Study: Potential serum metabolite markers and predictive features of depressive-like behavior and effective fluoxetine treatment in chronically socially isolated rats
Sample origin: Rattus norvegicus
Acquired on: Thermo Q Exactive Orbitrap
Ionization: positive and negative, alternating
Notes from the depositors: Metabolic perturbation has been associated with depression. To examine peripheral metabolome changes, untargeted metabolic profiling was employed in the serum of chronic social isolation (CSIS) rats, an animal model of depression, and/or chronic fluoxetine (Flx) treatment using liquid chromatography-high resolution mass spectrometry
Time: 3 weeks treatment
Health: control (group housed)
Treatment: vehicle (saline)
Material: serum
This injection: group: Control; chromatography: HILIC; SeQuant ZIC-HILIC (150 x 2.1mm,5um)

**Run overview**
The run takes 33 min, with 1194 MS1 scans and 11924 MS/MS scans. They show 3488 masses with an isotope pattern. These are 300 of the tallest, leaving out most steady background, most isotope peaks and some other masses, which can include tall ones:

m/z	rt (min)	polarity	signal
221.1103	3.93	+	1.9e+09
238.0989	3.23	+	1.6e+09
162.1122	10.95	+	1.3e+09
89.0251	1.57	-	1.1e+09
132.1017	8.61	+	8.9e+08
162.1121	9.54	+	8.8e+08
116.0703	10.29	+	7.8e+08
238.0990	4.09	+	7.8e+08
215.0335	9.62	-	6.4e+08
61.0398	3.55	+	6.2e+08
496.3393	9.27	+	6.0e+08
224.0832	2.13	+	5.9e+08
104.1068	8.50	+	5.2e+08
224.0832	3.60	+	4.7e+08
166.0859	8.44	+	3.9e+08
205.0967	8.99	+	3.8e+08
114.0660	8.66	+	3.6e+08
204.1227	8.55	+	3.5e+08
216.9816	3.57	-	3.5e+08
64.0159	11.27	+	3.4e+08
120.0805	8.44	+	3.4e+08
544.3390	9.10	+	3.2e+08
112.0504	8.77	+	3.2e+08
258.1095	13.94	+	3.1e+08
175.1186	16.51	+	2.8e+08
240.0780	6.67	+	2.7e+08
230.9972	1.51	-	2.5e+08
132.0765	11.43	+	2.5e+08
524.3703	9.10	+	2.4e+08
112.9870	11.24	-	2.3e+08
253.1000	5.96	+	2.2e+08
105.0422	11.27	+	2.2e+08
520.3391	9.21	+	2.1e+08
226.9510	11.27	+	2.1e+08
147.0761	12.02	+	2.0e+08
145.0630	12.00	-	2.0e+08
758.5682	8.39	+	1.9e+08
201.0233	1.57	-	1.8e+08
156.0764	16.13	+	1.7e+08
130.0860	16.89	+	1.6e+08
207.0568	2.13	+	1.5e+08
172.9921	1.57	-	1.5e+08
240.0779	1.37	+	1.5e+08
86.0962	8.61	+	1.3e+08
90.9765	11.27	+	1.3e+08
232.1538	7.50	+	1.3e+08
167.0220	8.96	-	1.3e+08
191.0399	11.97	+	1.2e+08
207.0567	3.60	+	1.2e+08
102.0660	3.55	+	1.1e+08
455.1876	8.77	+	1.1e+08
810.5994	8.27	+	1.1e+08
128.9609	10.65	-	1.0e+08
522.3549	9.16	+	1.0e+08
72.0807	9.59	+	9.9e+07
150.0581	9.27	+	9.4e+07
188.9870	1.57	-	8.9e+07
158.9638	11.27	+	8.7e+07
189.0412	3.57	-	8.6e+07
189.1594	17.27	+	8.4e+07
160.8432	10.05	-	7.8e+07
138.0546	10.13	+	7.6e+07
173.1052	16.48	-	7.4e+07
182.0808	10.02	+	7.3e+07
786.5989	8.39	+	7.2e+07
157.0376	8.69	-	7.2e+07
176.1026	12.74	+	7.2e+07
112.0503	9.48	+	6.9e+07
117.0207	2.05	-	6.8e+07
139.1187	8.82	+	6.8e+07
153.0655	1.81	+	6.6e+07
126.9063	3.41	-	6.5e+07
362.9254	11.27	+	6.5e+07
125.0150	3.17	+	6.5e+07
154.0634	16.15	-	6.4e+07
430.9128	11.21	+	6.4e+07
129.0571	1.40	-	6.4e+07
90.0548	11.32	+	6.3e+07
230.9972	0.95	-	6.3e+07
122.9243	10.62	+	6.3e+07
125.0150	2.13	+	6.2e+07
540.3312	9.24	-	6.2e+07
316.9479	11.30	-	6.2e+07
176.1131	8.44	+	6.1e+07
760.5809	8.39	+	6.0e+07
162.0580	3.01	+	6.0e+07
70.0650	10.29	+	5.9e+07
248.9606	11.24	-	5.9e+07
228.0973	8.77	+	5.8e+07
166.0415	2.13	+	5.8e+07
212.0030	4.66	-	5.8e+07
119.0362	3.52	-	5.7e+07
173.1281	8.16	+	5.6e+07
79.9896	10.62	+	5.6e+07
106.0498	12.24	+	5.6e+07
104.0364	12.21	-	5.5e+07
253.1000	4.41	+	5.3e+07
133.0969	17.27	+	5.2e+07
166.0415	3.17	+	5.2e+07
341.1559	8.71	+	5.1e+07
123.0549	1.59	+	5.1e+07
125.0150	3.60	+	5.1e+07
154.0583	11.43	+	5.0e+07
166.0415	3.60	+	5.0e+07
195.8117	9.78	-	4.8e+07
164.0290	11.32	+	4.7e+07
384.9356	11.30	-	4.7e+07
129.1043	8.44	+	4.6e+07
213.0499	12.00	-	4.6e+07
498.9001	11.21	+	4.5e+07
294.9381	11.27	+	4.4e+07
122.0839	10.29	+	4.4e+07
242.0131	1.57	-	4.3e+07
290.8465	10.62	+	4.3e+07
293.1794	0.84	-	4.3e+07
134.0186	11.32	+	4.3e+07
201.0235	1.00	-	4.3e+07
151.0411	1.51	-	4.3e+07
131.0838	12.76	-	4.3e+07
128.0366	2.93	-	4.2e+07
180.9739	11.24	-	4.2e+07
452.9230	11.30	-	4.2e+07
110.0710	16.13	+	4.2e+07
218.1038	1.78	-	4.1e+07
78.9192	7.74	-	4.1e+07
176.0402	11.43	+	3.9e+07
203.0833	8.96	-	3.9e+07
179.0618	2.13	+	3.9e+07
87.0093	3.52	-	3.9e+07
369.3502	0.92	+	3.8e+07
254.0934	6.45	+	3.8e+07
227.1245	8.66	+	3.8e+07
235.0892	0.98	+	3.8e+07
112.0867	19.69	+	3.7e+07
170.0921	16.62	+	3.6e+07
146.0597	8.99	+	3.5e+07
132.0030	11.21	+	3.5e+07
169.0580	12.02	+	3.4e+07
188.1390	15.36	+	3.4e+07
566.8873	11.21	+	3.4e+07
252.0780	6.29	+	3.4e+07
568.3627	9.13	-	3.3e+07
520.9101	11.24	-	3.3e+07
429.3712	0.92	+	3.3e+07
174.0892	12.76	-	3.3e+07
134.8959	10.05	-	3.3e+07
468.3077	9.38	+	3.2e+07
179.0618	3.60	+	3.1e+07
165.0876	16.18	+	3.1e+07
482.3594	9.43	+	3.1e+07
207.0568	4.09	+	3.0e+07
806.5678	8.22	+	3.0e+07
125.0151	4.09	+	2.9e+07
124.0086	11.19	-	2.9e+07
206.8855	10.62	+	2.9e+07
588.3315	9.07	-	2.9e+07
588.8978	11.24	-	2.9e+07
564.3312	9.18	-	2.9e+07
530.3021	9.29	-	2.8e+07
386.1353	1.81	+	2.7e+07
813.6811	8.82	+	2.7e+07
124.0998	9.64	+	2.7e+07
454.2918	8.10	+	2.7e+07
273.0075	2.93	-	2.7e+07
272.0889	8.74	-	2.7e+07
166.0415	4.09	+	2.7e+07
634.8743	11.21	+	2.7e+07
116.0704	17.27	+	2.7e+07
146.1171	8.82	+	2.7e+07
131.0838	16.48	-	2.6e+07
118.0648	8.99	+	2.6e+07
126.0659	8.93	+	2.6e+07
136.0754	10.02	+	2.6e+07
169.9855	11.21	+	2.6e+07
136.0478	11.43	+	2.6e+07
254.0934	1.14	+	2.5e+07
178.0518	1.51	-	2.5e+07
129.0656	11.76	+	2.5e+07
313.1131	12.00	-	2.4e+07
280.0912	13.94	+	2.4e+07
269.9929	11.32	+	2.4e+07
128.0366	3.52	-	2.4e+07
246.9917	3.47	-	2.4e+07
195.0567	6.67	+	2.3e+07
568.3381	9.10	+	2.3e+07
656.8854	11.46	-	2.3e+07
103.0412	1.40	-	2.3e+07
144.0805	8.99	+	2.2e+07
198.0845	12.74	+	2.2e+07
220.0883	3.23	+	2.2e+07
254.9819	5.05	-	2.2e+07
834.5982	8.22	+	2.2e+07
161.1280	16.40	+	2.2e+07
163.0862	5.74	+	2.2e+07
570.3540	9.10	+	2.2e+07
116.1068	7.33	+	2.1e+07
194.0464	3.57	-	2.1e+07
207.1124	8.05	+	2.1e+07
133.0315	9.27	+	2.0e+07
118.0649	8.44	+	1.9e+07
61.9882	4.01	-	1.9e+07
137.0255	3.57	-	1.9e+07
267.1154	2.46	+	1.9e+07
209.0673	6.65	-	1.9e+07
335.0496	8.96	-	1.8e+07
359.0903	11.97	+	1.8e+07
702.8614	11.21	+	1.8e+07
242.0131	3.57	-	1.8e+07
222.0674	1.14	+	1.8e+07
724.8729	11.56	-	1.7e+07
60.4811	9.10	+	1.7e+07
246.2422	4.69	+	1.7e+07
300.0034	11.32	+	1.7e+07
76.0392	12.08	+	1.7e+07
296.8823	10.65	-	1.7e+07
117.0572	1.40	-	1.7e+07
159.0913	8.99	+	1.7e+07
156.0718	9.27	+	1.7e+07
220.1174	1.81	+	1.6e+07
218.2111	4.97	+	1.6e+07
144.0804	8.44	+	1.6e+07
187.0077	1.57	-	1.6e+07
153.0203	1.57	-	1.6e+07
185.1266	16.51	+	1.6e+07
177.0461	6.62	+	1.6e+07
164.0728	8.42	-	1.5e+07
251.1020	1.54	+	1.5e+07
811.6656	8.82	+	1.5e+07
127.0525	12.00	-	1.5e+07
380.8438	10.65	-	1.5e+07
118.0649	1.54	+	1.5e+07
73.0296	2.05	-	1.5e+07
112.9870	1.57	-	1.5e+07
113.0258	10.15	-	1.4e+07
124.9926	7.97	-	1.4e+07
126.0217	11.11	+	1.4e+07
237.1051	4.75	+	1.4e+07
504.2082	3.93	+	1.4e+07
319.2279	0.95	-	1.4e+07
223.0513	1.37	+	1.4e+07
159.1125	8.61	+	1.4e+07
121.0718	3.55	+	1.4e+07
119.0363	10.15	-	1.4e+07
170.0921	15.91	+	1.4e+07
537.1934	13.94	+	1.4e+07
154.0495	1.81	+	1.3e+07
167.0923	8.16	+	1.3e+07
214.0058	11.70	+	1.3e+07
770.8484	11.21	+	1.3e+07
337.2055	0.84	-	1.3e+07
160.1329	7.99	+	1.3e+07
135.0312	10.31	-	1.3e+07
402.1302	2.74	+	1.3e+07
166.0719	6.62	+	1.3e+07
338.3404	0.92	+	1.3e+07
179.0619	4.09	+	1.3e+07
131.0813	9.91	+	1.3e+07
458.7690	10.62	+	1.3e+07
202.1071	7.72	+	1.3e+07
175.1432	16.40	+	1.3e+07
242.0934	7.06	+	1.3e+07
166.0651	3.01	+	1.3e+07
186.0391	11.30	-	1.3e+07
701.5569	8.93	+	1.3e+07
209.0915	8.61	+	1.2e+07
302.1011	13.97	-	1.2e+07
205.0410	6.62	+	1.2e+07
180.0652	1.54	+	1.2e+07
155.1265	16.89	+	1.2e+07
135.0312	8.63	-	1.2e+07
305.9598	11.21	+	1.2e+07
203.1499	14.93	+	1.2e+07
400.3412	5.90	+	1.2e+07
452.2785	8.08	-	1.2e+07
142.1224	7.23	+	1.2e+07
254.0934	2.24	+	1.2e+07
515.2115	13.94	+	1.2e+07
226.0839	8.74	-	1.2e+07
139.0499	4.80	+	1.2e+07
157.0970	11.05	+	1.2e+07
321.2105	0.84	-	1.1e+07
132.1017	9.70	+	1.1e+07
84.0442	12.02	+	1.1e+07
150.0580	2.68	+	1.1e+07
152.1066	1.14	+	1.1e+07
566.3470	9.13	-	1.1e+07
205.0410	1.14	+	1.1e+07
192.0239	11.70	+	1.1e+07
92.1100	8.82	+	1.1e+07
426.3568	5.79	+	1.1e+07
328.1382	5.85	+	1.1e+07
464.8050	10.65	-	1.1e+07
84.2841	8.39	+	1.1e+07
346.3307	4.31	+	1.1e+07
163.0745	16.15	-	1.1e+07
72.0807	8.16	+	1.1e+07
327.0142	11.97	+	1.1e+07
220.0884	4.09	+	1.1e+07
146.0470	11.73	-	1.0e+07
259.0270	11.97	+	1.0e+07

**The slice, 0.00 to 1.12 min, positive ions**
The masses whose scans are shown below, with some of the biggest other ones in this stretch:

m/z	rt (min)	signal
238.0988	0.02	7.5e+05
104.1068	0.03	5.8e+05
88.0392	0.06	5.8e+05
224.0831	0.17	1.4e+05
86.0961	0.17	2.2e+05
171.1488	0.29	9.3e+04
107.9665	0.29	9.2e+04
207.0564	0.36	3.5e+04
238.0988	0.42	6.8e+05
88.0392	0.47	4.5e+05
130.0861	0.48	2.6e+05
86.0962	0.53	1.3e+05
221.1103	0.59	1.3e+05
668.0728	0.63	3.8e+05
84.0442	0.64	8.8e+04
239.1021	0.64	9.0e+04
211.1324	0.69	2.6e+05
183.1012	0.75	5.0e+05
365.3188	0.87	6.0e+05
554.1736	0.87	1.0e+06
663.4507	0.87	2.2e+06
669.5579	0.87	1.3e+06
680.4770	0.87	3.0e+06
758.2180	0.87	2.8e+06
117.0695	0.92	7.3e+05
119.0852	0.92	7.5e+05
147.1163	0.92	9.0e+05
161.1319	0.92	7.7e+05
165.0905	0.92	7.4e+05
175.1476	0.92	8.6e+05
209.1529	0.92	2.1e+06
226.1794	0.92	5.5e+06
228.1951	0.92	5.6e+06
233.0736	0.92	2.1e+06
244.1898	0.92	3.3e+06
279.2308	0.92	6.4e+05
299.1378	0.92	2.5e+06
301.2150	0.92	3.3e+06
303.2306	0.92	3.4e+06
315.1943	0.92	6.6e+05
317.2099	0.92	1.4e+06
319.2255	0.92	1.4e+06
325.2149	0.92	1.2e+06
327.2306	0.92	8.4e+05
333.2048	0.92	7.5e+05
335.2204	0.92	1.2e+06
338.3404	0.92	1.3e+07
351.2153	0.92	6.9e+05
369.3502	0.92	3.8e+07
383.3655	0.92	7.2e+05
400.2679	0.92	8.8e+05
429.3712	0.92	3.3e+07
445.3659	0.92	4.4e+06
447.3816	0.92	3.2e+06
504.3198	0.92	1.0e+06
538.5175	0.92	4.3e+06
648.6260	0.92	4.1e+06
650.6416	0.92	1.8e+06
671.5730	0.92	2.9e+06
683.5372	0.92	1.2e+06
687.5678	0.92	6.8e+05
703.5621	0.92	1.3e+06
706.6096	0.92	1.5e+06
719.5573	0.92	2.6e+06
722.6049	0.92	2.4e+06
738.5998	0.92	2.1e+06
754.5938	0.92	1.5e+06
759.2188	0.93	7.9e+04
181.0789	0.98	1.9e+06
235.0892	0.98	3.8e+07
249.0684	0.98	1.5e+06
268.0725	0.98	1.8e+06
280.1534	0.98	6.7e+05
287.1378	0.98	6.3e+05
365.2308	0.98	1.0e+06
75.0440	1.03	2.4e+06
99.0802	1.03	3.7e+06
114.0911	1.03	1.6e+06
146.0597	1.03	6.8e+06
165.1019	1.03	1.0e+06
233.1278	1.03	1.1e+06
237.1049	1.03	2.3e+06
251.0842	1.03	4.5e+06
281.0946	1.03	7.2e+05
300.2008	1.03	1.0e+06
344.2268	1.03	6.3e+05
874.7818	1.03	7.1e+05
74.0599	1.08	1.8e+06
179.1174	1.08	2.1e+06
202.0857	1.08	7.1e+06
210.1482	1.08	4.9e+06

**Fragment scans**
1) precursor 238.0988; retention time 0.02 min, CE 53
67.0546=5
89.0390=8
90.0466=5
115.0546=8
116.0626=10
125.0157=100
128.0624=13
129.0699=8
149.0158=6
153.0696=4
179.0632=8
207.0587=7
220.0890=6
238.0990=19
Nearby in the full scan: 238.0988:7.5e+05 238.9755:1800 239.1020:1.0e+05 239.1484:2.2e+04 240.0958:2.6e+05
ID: Ion formula C13H17ClNO+; adduct and structure open.
Peak assignments: 67.0546 C5H7+; 89.0390 C7H5+; 115.0546 C9H7+; 125.0157 C7H6Cl+; 128.0624 C10H8+•; 129.0699 C10H9+; 149.0158 C9H6Cl+; 179.0632 C11H12Cl+; 207.0587 C12H12ClO+; 220.0890 C13H15ClN+; 238.0990 C13H17ClNO+ (precursor)

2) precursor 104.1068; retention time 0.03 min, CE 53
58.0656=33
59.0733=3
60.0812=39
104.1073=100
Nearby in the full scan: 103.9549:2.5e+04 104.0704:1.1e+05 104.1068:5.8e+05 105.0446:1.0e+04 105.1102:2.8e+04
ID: Best structure, with high confidence: Choline, C[N+](C)(C)CCO (C5H14NO, [M]+). Class: Organonitrogen compounds.
Peak assignments: 58.0656 C3H8N+ dimethyliminium; 60.0812 C3H10N+ protonated trimethylamine; 104.1073 C5H14NO+ (precursor)
Ranked candidates for C5H14NO [M]+: Choline, C[N+](C)(C)CCO (0.92); other (0.08)

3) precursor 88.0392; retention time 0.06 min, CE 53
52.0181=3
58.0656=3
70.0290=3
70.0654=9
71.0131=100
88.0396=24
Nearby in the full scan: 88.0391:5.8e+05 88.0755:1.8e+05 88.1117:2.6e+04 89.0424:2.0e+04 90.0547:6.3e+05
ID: Ion formula C3H6NO2+; adduct and structure open.
Peak assignments: 71.0131 C3H3O2+; 88.0396 C3H6NO2+ (precursor)

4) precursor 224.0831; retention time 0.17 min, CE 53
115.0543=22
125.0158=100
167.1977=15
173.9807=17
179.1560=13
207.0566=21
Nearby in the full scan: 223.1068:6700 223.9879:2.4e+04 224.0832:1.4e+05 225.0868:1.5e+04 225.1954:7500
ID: Ion formula C12H15ClNO+; adduct and structure open. Class: Benzene and substituted derivatives.
Peak assignments: 115.0543 C9H7+; 125.0158 C7H6Cl+

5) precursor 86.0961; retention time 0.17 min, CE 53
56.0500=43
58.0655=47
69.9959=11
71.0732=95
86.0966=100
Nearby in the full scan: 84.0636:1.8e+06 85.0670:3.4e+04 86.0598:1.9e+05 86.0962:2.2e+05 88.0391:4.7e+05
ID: Ion formula C5H12N+; adduct and structure open. Class: Organonitrogen compounds.
Peak assignments: 56.0500 C3H6N+; 58.0655 C3H8N+; 86.0966 C5H12N+ (precursor)

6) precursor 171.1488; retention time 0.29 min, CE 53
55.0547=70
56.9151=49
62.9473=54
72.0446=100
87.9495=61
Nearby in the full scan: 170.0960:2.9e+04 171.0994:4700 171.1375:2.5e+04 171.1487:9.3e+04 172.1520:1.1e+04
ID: Ion formula C9H19N2O+; adduct and structure open.
Peak assignments: 55.0547 C4H7+; 72.0446 C3H6NO+
Ranked candidates for C9H18N2O [M+H]+: 3-Cyclohexyl-1,1-dimethylurea, CN(C)C(=O)NC1CCCCC1 (0.22); other (0.78)

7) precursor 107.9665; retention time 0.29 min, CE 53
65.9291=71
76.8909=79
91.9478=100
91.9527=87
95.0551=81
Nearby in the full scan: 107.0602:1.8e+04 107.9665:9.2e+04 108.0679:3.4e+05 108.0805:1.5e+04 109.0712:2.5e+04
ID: Likely inorganic or metal-containing ion. The spectrum may be mixed.

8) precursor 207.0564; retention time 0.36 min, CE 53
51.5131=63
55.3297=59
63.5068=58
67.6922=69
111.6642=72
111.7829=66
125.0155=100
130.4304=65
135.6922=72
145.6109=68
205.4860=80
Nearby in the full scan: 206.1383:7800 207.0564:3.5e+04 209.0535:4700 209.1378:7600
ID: Best ion formula, uncertain: C12H12ClO+. Another ion of the same compound would help confirm this. Some main peaks are unassigned, so the spectrum may be mixed.

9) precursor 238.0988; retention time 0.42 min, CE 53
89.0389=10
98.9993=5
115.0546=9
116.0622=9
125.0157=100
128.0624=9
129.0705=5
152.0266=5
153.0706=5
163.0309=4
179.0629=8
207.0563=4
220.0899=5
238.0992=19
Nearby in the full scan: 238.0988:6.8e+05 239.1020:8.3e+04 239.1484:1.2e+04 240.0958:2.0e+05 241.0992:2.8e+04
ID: [M+H]+ of C13H16ClNO. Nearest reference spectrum Ketamine, CNC1(c2ccccc2Cl)CCCCC1=O; the fit is partial, so an isomer is as likely.
Peak assignments: 89.0389 C7H5+; 98.9993 C5H4Cl+; 115.0546 C9H7+; 125.0157 C7H6Cl+; 129.0705 C10H9+; 152.0266 C8H7ClN+; 163.0309 C10H8Cl+; 238.0992 C13H17ClNO+ (precursor)

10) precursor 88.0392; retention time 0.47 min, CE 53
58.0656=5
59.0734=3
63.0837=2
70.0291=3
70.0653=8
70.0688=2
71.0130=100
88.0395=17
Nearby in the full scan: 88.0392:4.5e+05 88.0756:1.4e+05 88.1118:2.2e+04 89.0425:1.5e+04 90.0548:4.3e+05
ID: Ion formula C3H6NO2+; adduct and structure open.
Peak assignments: 71.0130 C3H3O2+; 88.0395 C3H6NO2+ (precursor)

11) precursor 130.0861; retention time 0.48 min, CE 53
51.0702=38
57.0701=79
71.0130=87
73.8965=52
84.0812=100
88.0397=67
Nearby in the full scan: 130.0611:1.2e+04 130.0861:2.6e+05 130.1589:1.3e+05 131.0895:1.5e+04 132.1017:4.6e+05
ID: C6H12NO2+; most likely C6H11NO2 as [M+H]+. No structure assigned. Class: Carboxylic acids and derivatives.
Peak assignments: 57.0701 C4H9+; 71.0130 C3H3O2+; 84.0812 C5H10N+; 88.0397 C3H6NO2+
Ranked candidates for C6H11NO2 [M+H]+: Pipecolic acid, O=C(O)C1CCCCN1 (0.16); 2-iminohexanoic acid, CCCCC(=N)C(=O)O (0.04); other (0.80)

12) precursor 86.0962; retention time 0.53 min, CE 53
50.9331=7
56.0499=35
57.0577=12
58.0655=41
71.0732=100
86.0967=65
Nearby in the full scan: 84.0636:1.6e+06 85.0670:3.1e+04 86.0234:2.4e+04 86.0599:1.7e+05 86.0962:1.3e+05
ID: Ion formula C5H12N+; adduct and structure open.
Peak assignments: 56.0499 C3H6N+; 58.0655 C3H8N+; 86.0967 C5H12N+ (precursor)

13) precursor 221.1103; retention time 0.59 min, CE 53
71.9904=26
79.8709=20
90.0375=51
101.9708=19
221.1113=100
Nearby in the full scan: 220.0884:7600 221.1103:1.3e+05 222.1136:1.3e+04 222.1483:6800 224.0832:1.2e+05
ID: Best structure, with high confidence: Xylazine, Cc1cccc(C)c1NC1=NCCCS1 (C12H16N2S, [M+H]+). Class: Benzene and substituted derivatives.
Peak assignments: 71.9904 C2H2NS+; 90.0375 C3H8NS+; 221.1113 C12H17N2S+ (precursor)
Ranked candidates for C12H16N2S [M+H]+: Xylazine, Cc1cccc(C)c1NC1=NCCCS1 (0.94); other (0.06)

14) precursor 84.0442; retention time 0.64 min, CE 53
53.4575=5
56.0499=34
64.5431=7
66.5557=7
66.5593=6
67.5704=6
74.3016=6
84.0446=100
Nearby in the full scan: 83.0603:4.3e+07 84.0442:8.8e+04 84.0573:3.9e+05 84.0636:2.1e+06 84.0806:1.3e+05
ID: Ion formula C4H6NO+; adduct and structure open. This scan alone may not settle the call. The spectrum may be mixed.

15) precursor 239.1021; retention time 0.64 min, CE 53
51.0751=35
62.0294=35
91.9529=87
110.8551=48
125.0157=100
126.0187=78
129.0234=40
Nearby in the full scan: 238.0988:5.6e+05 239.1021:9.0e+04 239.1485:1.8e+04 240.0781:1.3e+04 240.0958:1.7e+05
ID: Best ion formula, uncertain: C11H15N2O4+. This scan alone may not settle the call. Some main peaks are unassigned, so the spectrum may be mixed.

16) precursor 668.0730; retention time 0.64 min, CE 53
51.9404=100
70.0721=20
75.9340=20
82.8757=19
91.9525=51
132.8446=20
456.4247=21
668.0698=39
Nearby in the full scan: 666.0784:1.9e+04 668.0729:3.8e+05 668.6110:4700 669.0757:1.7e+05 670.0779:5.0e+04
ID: Likely inorganic or metal-containing ion.

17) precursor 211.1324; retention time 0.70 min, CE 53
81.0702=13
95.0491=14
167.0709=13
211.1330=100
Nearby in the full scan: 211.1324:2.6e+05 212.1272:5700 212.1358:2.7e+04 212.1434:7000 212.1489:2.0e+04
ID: Ion formula C12H19O3+; adduct and structure open.
Peak assignments: 81.0702 C6H9+; 95.0491 C6H7O+; 167.0709 C9H11O3+; 211.1330 C12H19O3+ (precursor)
Ranked candidates for C12H18O3 [M+H]+: 4-hydroxy-6-heptylpyran-2-one, CCCCCCCc1cc(O)cc(=O)o1 (0.12); other (0.88)

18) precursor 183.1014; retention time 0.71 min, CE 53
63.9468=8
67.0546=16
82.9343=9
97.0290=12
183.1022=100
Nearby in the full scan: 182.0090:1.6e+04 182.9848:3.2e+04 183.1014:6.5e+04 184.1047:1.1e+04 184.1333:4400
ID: Ion formula C10H15O3+; adduct and structure open.
Peak assignments: 67.0546 C5H7+; 97.0290 C5H5O2+; 183.1022 C10H15O3+ (precursor)
Ranked candidates for C10H14O3 [M+H]+: (1,2-dimethylcyclopropyl) 2,3-dihydrofuran-4-carboxylate, CC1CC1(C)OC(=O)C1=COCC1 (0.24); other (0.76)

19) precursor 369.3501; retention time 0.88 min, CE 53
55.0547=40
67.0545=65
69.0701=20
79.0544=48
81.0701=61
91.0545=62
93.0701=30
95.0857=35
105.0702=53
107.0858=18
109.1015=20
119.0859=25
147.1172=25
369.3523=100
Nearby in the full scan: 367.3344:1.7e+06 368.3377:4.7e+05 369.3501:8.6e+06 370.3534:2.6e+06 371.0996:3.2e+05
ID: Ion formula C27H45+; adduct and structure open.
Peak assignments: 55.0547 C4H7+; 67.0545 C5H7+; 69.0701 C5H9+; 79.0544 C6H7+; 81.0701 C6H9+; 91.0545 C7H7+; 93.0701 C7H9+; 95.0857 C7H11+; 105.0702 C8H9+; 107.0858 C8H11+; 109.1015 C8H13+; 119.0859 C9H11+; 147.1172 C11H15+; 369.3523 C27H45+ (precursor)

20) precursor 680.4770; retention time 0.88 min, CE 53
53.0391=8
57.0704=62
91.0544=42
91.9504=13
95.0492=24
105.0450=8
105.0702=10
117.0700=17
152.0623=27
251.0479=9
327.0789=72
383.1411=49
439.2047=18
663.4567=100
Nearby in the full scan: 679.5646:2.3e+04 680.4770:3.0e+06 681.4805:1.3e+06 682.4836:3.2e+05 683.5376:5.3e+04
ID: Ion formula C42H67NO4P+; adduct and structure open.
Peak assignments: 53.0391 C4H5+; 57.0704 C4H9+; 91.0544 C7H7+; 95.0492 C6H7O+; 105.0702 C8H9+; 117.0700 C9H9+; 251.0479 C12H12O4P+; 327.0789 C18H16O4P+; 383.1411 C22H24O4P+; 439.2047 C26H32O4P+; 663.4567 C42H64O4P+

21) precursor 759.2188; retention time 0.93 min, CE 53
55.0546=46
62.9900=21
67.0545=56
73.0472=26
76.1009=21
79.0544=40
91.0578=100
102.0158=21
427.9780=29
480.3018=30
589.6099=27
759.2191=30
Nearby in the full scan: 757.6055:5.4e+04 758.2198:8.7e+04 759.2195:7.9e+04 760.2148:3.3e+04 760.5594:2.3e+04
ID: No confident formula. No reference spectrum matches.

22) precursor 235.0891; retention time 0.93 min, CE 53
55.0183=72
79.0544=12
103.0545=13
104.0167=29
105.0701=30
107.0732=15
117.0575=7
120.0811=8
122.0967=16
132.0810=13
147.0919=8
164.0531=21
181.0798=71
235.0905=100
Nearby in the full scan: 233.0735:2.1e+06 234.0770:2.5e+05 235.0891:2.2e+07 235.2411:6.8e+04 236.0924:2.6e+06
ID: C12H15N2OS+; most likely C12H14N2OS as [M+H]+. No structure assigned.
Peak assignments: 55.0183 C3H3O+; 79.0544 C6H7+; 103.0545 C8H7+; 104.0167 C3H6NOS+; 105.0701 C8H9+; 107.0732 C7H9N+•; 120.0811 C8H10N+; 122.0967 C8H12N+; 132.0810 C9H10N+; 147.0919 C9H11N2+; 164.0531 C9H10NS+; 181.0798 C9H13N2S+; 235.0905 C12H15N2OS+ (precursor)
Ranked candidates for C12H14N2OS [M+H]+: 2-(2,6-dimethylphenyl)imino-1,3-thiazinan-4-one, Cc1cccc(C)c1N=C1NC(=O)CCS1 (0.49); 2-(2,4-dimethylphenyl)imino-1,3-thiazinan-4-one, Cc1ccc(N=C2NC(=O)CCS2)c(C)c1 (0.13); other (0.38)

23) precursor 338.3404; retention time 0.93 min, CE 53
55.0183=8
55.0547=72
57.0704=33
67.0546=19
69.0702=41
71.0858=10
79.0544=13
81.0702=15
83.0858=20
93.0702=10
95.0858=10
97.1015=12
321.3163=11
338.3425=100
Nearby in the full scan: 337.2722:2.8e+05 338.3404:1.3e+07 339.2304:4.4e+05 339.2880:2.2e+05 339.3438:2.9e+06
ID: Level 3: C22H43NO | [M+H]+ | FA 22:1 amide or isomer.
Peak assignments: 55.0547 C4H7+; 57.0704 C4H9+; 67.0546 C5H7+; 69.0702 C5H9+; 71.0858 C5H11+; 79.0544 C6H7+; 81.0702 C6H9+; 83.0858 C6H11+; 93.0702 C7H9+; 95.0858 C7H11+; 97.1015 C7H13+; 321.3163 C22H41O+; 338.3425 C22H44NO+ (precursor)

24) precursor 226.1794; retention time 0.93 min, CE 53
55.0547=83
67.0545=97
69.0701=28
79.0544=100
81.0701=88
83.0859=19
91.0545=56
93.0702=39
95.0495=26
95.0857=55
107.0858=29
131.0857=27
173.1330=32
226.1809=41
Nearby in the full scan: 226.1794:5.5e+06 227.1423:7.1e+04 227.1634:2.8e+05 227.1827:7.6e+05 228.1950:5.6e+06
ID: Ion formula C13H24NO2+; adduct and structure open.
Peak assignments: 55.0547 C4H7+; 67.0545 C5H7+; 69.0701 C5H9+; 79.0544 C6H7+; 81.0701 C6H9+; 83.0859 C6H11+; 91.0545 C7H7+; 93.0702 C7H9+; 95.0495 C6H7O+; 95.0857 C7H11+; 107.0858 C8H11+; 131.0857 C10H11+; 173.1330 C13H17+; 226.1809 C13H24NO2+ (precursor)

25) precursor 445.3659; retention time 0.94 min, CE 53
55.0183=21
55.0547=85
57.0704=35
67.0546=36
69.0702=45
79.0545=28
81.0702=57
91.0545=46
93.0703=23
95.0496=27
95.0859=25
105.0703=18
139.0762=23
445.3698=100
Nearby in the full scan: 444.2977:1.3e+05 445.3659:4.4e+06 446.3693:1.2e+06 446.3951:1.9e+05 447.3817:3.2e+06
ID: Ion formula C29H49O3+; adduct and structure open.
Peak assignments: 55.0183 C3H3O+; 55.0547 C4H7+; 57.0704 C4H9+; 67.0546 C5H7+; 69.0702 C5H9+; 79.0545 C6H7+; 81.0702 C6H9+; 91.0545 C7H7+; 93.0703 C7H9+; 95.0496 C6H7O+; 95.0859 C7H11+; 105.0703 C8H9+; 139.0762 C8H11O2+; 445.3698 C29H49O3+ (precursor)

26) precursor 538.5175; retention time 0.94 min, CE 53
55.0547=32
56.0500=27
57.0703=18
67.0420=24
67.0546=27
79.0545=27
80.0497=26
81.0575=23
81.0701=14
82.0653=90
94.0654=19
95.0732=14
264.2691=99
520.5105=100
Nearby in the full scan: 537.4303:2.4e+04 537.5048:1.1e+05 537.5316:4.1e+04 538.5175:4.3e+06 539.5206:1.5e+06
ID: ceramide; Cer 18:1;O2/16:0; C34H67NO3; [M+H]+. Double-bond positions are not determined.
Peak assignments: 55.0547 C4H7+; 56.0500 C3H6N+; 57.0703 C4H9+; 67.0546 C5H7+; 79.0545 C6H7+; 80.0497 C5H6N+; 81.0701 C6H9+; 82.0653 C5H8N+; 94.0654 C6H8N+; 264.2691 C18H34N+; 520.5105 C34H66NO2+

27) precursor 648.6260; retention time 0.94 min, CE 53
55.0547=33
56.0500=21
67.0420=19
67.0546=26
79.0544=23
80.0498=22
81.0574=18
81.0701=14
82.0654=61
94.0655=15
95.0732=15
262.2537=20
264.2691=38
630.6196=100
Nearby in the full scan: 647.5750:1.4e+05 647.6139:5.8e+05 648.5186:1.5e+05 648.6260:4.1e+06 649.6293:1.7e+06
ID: Probably Cer 42:2;O2, C42H81NO3, as [M+H]+.
Peak assignments: 55.0547 C4H7+; 56.0500 C3H6N+; 67.0546 C5H7+; 79.0544 C6H7+; 80.0498 C5H6N+; 81.0701 C6H9+; 82.0654 C5H8N+; 94.0655 C6H8N+; 262.2537 C18H32N+; 264.2691 C18H34N+; 630.6196 C42H80NO2+

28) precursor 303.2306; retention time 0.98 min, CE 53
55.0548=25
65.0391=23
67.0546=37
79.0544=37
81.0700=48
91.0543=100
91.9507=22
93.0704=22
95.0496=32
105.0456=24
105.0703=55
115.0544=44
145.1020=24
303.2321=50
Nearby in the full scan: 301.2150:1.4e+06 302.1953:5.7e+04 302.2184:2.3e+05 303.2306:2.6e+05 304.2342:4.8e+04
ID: Ion formula C20H31O2+; adduct and structure open.
Peak assignments: 55.0548 C4H7+; 65.0391 C5H5+; 67.0546 C5H7+; 79.0544 C6H7+; 81.0700 C6H9+; 91.0543 C7H7+; 93.0704 C7H9+; 95.0496 C6H7O+; 105.0703 C8H9+; 115.0544 C9H7+; 145.1020 C11H13+; 303.2321 C20H31O2+ (precursor)
Ranked candidates for C20H30O2 [M+H]+: Mibolerone, CC1CC2=CC(=O)CCC2C2CCC3(C)C(CCC3(C)O)C12 (0.26); other (0.74)

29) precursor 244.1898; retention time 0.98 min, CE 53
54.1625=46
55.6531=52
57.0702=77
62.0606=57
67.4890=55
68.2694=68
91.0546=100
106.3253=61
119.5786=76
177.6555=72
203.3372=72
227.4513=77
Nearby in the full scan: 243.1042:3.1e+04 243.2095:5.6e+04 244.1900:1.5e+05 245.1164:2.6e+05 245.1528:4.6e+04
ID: Best ion formula, uncertain: C13H26NO3+. Some main peaks are unassigned, so the spectrum may be mixed.

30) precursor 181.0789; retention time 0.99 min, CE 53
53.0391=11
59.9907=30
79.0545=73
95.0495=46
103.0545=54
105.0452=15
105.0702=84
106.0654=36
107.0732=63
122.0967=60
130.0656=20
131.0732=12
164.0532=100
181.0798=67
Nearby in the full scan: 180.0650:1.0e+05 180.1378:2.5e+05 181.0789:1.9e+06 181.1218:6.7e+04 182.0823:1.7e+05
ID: Ion formula C9H13N2S+; adduct and structure open. Class: Benzene and substituted derivatives. May be an in-source fragment.
Peak assignments: 53.0391 C4H5+; 59.9907 CH2NS+; 79.0545 C6H7+; 103.0545 C8H7+; 105.0452 C6H5N2+; 105.0702 C8H9+; 106.0654 C7H8N+; 107.0732 C7H9N+•; 122.0967 C8H12N+; 130.0656 C9H8N+; 131.0732 C9H9N+•; 164.0532 C9H10NS+; 181.0798 C9H13N2S+ (precursor)

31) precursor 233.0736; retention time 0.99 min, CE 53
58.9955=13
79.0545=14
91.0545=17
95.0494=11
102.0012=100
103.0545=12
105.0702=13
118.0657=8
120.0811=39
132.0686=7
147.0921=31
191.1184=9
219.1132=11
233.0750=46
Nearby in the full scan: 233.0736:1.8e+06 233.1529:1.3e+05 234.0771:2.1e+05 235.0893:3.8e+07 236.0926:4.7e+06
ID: Best ion formula, uncertain: C12H13N2OS+. Another ion of the same compound would help confirm this.
Peak assignments: 58.9955 C2H3S+; 79.0545 C6H7+; 91.0545 C7H7+; 95.0494 C6H7O+; 102.0012 C3H4NOS+; 103.0545 C8H7+; 105.0702 C8H9+; 118.0657 C8H8N+; 120.0811 C8H10N+; 147.0921 C9H11N2+; 233.0750 C12H13N2OS+ (precursor)

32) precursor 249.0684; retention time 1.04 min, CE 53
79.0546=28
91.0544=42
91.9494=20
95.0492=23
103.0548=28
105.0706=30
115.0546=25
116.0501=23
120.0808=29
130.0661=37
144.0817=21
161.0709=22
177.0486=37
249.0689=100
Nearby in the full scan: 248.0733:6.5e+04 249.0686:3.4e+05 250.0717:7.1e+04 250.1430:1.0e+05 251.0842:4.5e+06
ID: Best ion formula, uncertain: C12H13N2O2S+.
Peak assignments: 79.0546 C6H7+; 91.0544 C7H7+; 95.0492 C6H7O+; 103.0548 C8H7+; 105.0706 C8H9+; 115.0546 C9H7+; 116.0501 C8H6N+; 120.0808 C8H10N+; 130.0661 C9H8N+; 144.0817 C10H10N+; 161.0709 C9H9N2O+; 177.0486 C9H9N2S+; 249.0689 C12H13N2O2S+ (precursor)

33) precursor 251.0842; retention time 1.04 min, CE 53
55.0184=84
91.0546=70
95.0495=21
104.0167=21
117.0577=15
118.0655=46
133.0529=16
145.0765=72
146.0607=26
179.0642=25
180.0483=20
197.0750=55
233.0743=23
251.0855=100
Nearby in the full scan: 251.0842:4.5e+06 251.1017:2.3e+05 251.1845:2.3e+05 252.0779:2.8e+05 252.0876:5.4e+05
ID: C12H15N2O2S+; most likely C12H14N2O2S as [M+H]+. No structure assigned.
Peak assignments: 55.0184 C3H3O+; 91.0546 C7H7+; 95.0495 C6H7O+; 104.0167 C3H6NOS+; 117.0577 C8H7N+•; 118.0655 C8H8N+; 133.0529 C8H7NO+•; 145.0765 C9H9N2+; 146.0607 C9H8NO+; 179.0642 C9H11N2S+; 180.0483 C9H10NOS+; 197.0750 C9H13N2OS+; 233.0743 C12H13N2OS+; 251.0855 C12H15N2O2S+ (precursor)

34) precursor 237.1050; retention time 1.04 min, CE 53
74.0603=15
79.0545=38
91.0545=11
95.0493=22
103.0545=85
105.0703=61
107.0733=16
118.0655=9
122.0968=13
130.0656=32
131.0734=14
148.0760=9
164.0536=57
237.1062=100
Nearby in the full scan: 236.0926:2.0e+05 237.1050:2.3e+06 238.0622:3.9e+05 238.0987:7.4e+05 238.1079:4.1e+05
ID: C12H17N2OS+; most likely C12H16N2OS as [M+H]+. No structure assigned.
Peak assignments: 74.0603 C3H8NO+; 79.0545 C6H7+; 91.0545 C7H7+; 95.0493 C6H7O+; 103.0545 C8H7+; 105.0703 C8H9+; 118.0655 C8H8N+; 122.0968 C8H12N+; 130.0656 C9H8N+; 131.0734 C9H9N+•; 148.0760 C9H10NO+; 164.0536 C9H10NS+; 237.1062 C12H17N2OS+ (precursor)

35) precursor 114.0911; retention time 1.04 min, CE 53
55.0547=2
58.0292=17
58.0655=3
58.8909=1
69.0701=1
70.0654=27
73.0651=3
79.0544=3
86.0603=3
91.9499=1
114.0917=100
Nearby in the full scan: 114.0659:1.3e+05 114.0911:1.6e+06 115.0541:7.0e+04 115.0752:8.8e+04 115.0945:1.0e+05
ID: Ion formula C6H12NO+; adduct and structure open.
Peak assignments: 55.0547 C4H7+; 58.0292 C2H4NO+; 58.0655 C3H8N+; 69.0701 C5H9+; 70.0654 C4H8N+; 73.0651 C4H9O+; 79.0544 C6H7+; 86.0603 C4H8NO+; 114.0917 C6H12NO+ (precursor)

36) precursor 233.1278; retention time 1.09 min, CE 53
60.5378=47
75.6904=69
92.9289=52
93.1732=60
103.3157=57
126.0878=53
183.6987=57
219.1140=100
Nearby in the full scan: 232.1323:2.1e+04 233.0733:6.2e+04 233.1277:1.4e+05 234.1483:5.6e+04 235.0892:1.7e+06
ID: Best ion formula, uncertain: C13H17N2O2+. Some main peaks are unassigned, so the spectrum may be mixed.

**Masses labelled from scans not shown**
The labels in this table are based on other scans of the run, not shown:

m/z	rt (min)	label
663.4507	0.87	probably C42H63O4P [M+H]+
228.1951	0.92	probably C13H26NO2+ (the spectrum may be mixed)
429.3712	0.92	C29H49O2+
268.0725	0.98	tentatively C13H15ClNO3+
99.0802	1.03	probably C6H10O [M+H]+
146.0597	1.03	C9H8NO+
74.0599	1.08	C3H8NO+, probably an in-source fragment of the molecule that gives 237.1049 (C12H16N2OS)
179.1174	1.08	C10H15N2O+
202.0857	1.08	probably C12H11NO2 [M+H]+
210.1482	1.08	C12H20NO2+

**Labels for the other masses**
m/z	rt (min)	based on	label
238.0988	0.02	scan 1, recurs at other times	C13H17ClNO+ (perhaps background, or a peak's tail)
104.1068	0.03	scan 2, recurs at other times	Choline, C5H14NO [M]+ (perhaps background, or a peak's tail)
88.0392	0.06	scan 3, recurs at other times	C3H6NO2+ (perhaps background, or a peak's tail)
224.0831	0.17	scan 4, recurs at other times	C12H15ClNO+ (perhaps background, or a peak's tail)
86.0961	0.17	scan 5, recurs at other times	C5H12N+ (perhaps background, or a peak's tail)
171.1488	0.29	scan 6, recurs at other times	C9H19N2O+ (perhaps background, or a peak's tail)
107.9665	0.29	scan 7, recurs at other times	probably an inorganic or metal-containing ion (perhaps background, or a peak's tail)
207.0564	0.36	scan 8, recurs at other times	tentatively C12H12ClO+ (the spectrum may be mixed) (perhaps background, or a peak's tail)
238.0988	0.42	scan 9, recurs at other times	tentatively Ketamine or an isomer, C13H16ClNO [M+H]+ (perhaps background, or a peak's tail)
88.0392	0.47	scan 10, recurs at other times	C3H6NO2+ (perhaps background, or a peak's tail)
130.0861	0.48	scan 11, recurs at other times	probably C6H11NO2 [M+H]+ (perhaps background, or a peak's tail)
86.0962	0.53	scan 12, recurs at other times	C5H12N+ (perhaps background, or a peak's tail)
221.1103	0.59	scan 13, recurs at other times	Xylazine, C12H16N2S [M+H]+ (perhaps background, or a peak's tail)
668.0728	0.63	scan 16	probably an inorganic or metal-containing ion
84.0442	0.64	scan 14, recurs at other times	probably C4H6NO+ (the spectrum may be mixed) (perhaps background, or a peak's tail)
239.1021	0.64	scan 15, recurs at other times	tentatively C11H15N2O4+ (the spectrum may be mixed) (perhaps background, or a peak's tail)
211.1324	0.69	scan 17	C12H19O3+
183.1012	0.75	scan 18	C10H15O3+
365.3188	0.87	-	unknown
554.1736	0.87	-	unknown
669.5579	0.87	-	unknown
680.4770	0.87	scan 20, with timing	probably [M+NH4]+ of the molecule that gives 663.4507 (C42H63O4P)
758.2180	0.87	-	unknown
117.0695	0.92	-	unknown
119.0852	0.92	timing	probably an in-source fragment of the molecule that gives 369.3502 (C27H45+)
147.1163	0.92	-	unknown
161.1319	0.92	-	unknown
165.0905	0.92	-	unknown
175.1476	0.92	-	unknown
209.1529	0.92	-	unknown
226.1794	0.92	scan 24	C13H24NO2+
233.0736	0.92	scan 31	tentatively C12H13N2OS+
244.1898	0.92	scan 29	tentatively C13H26NO3+ (the spectrum may be mixed)
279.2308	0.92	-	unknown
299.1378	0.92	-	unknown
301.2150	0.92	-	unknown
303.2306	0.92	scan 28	C20H31O2+
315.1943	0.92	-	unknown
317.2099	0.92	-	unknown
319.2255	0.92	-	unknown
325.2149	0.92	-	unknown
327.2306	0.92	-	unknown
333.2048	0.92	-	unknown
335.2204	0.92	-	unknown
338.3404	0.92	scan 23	tentatively FA 22:1 amide or an isomer, C22H43NO [M+H]+, usually a lab contaminant
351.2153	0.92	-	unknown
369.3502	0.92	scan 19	C27H45+
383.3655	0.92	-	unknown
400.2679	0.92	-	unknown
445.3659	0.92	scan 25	C29H49O3+
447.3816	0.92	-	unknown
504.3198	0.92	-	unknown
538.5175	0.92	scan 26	Cer 18:1;O2/16:0, C34H67NO3 [M+H]+
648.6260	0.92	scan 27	likely Cer 42:2;O2, C42H81NO3 [M+H]+
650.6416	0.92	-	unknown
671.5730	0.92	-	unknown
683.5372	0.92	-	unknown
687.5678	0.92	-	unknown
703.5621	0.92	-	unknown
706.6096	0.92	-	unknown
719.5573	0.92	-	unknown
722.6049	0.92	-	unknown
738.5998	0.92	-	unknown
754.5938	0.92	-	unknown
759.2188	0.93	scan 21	unknown
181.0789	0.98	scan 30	C9H13N2S+
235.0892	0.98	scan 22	probably C12H14N2OS [M+H]+
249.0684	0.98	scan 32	tentatively C12H13N2O2S+
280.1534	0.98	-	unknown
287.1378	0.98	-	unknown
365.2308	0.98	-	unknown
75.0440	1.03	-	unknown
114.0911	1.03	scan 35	C6H12NO+
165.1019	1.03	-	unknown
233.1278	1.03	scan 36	tentatively C13H17N2O2+ (the spectrum may be mixed)
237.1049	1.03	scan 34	probably C12H16N2OS [M+H]+
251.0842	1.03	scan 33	probably C12H14N2O2S [M+H]+
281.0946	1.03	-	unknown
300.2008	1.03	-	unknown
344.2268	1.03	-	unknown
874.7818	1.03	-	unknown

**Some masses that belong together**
- At 0.87 min, 2 masses probably come from one molecule, C42H63O4P: 663.4507 [M+H]+ and 680.4770 [M+NH4]+.
- At 1.03 min, 2 masses probably come from one molecule, C12H16N2OS: 237.1049 [M+H]+ and 74.0599 fragment.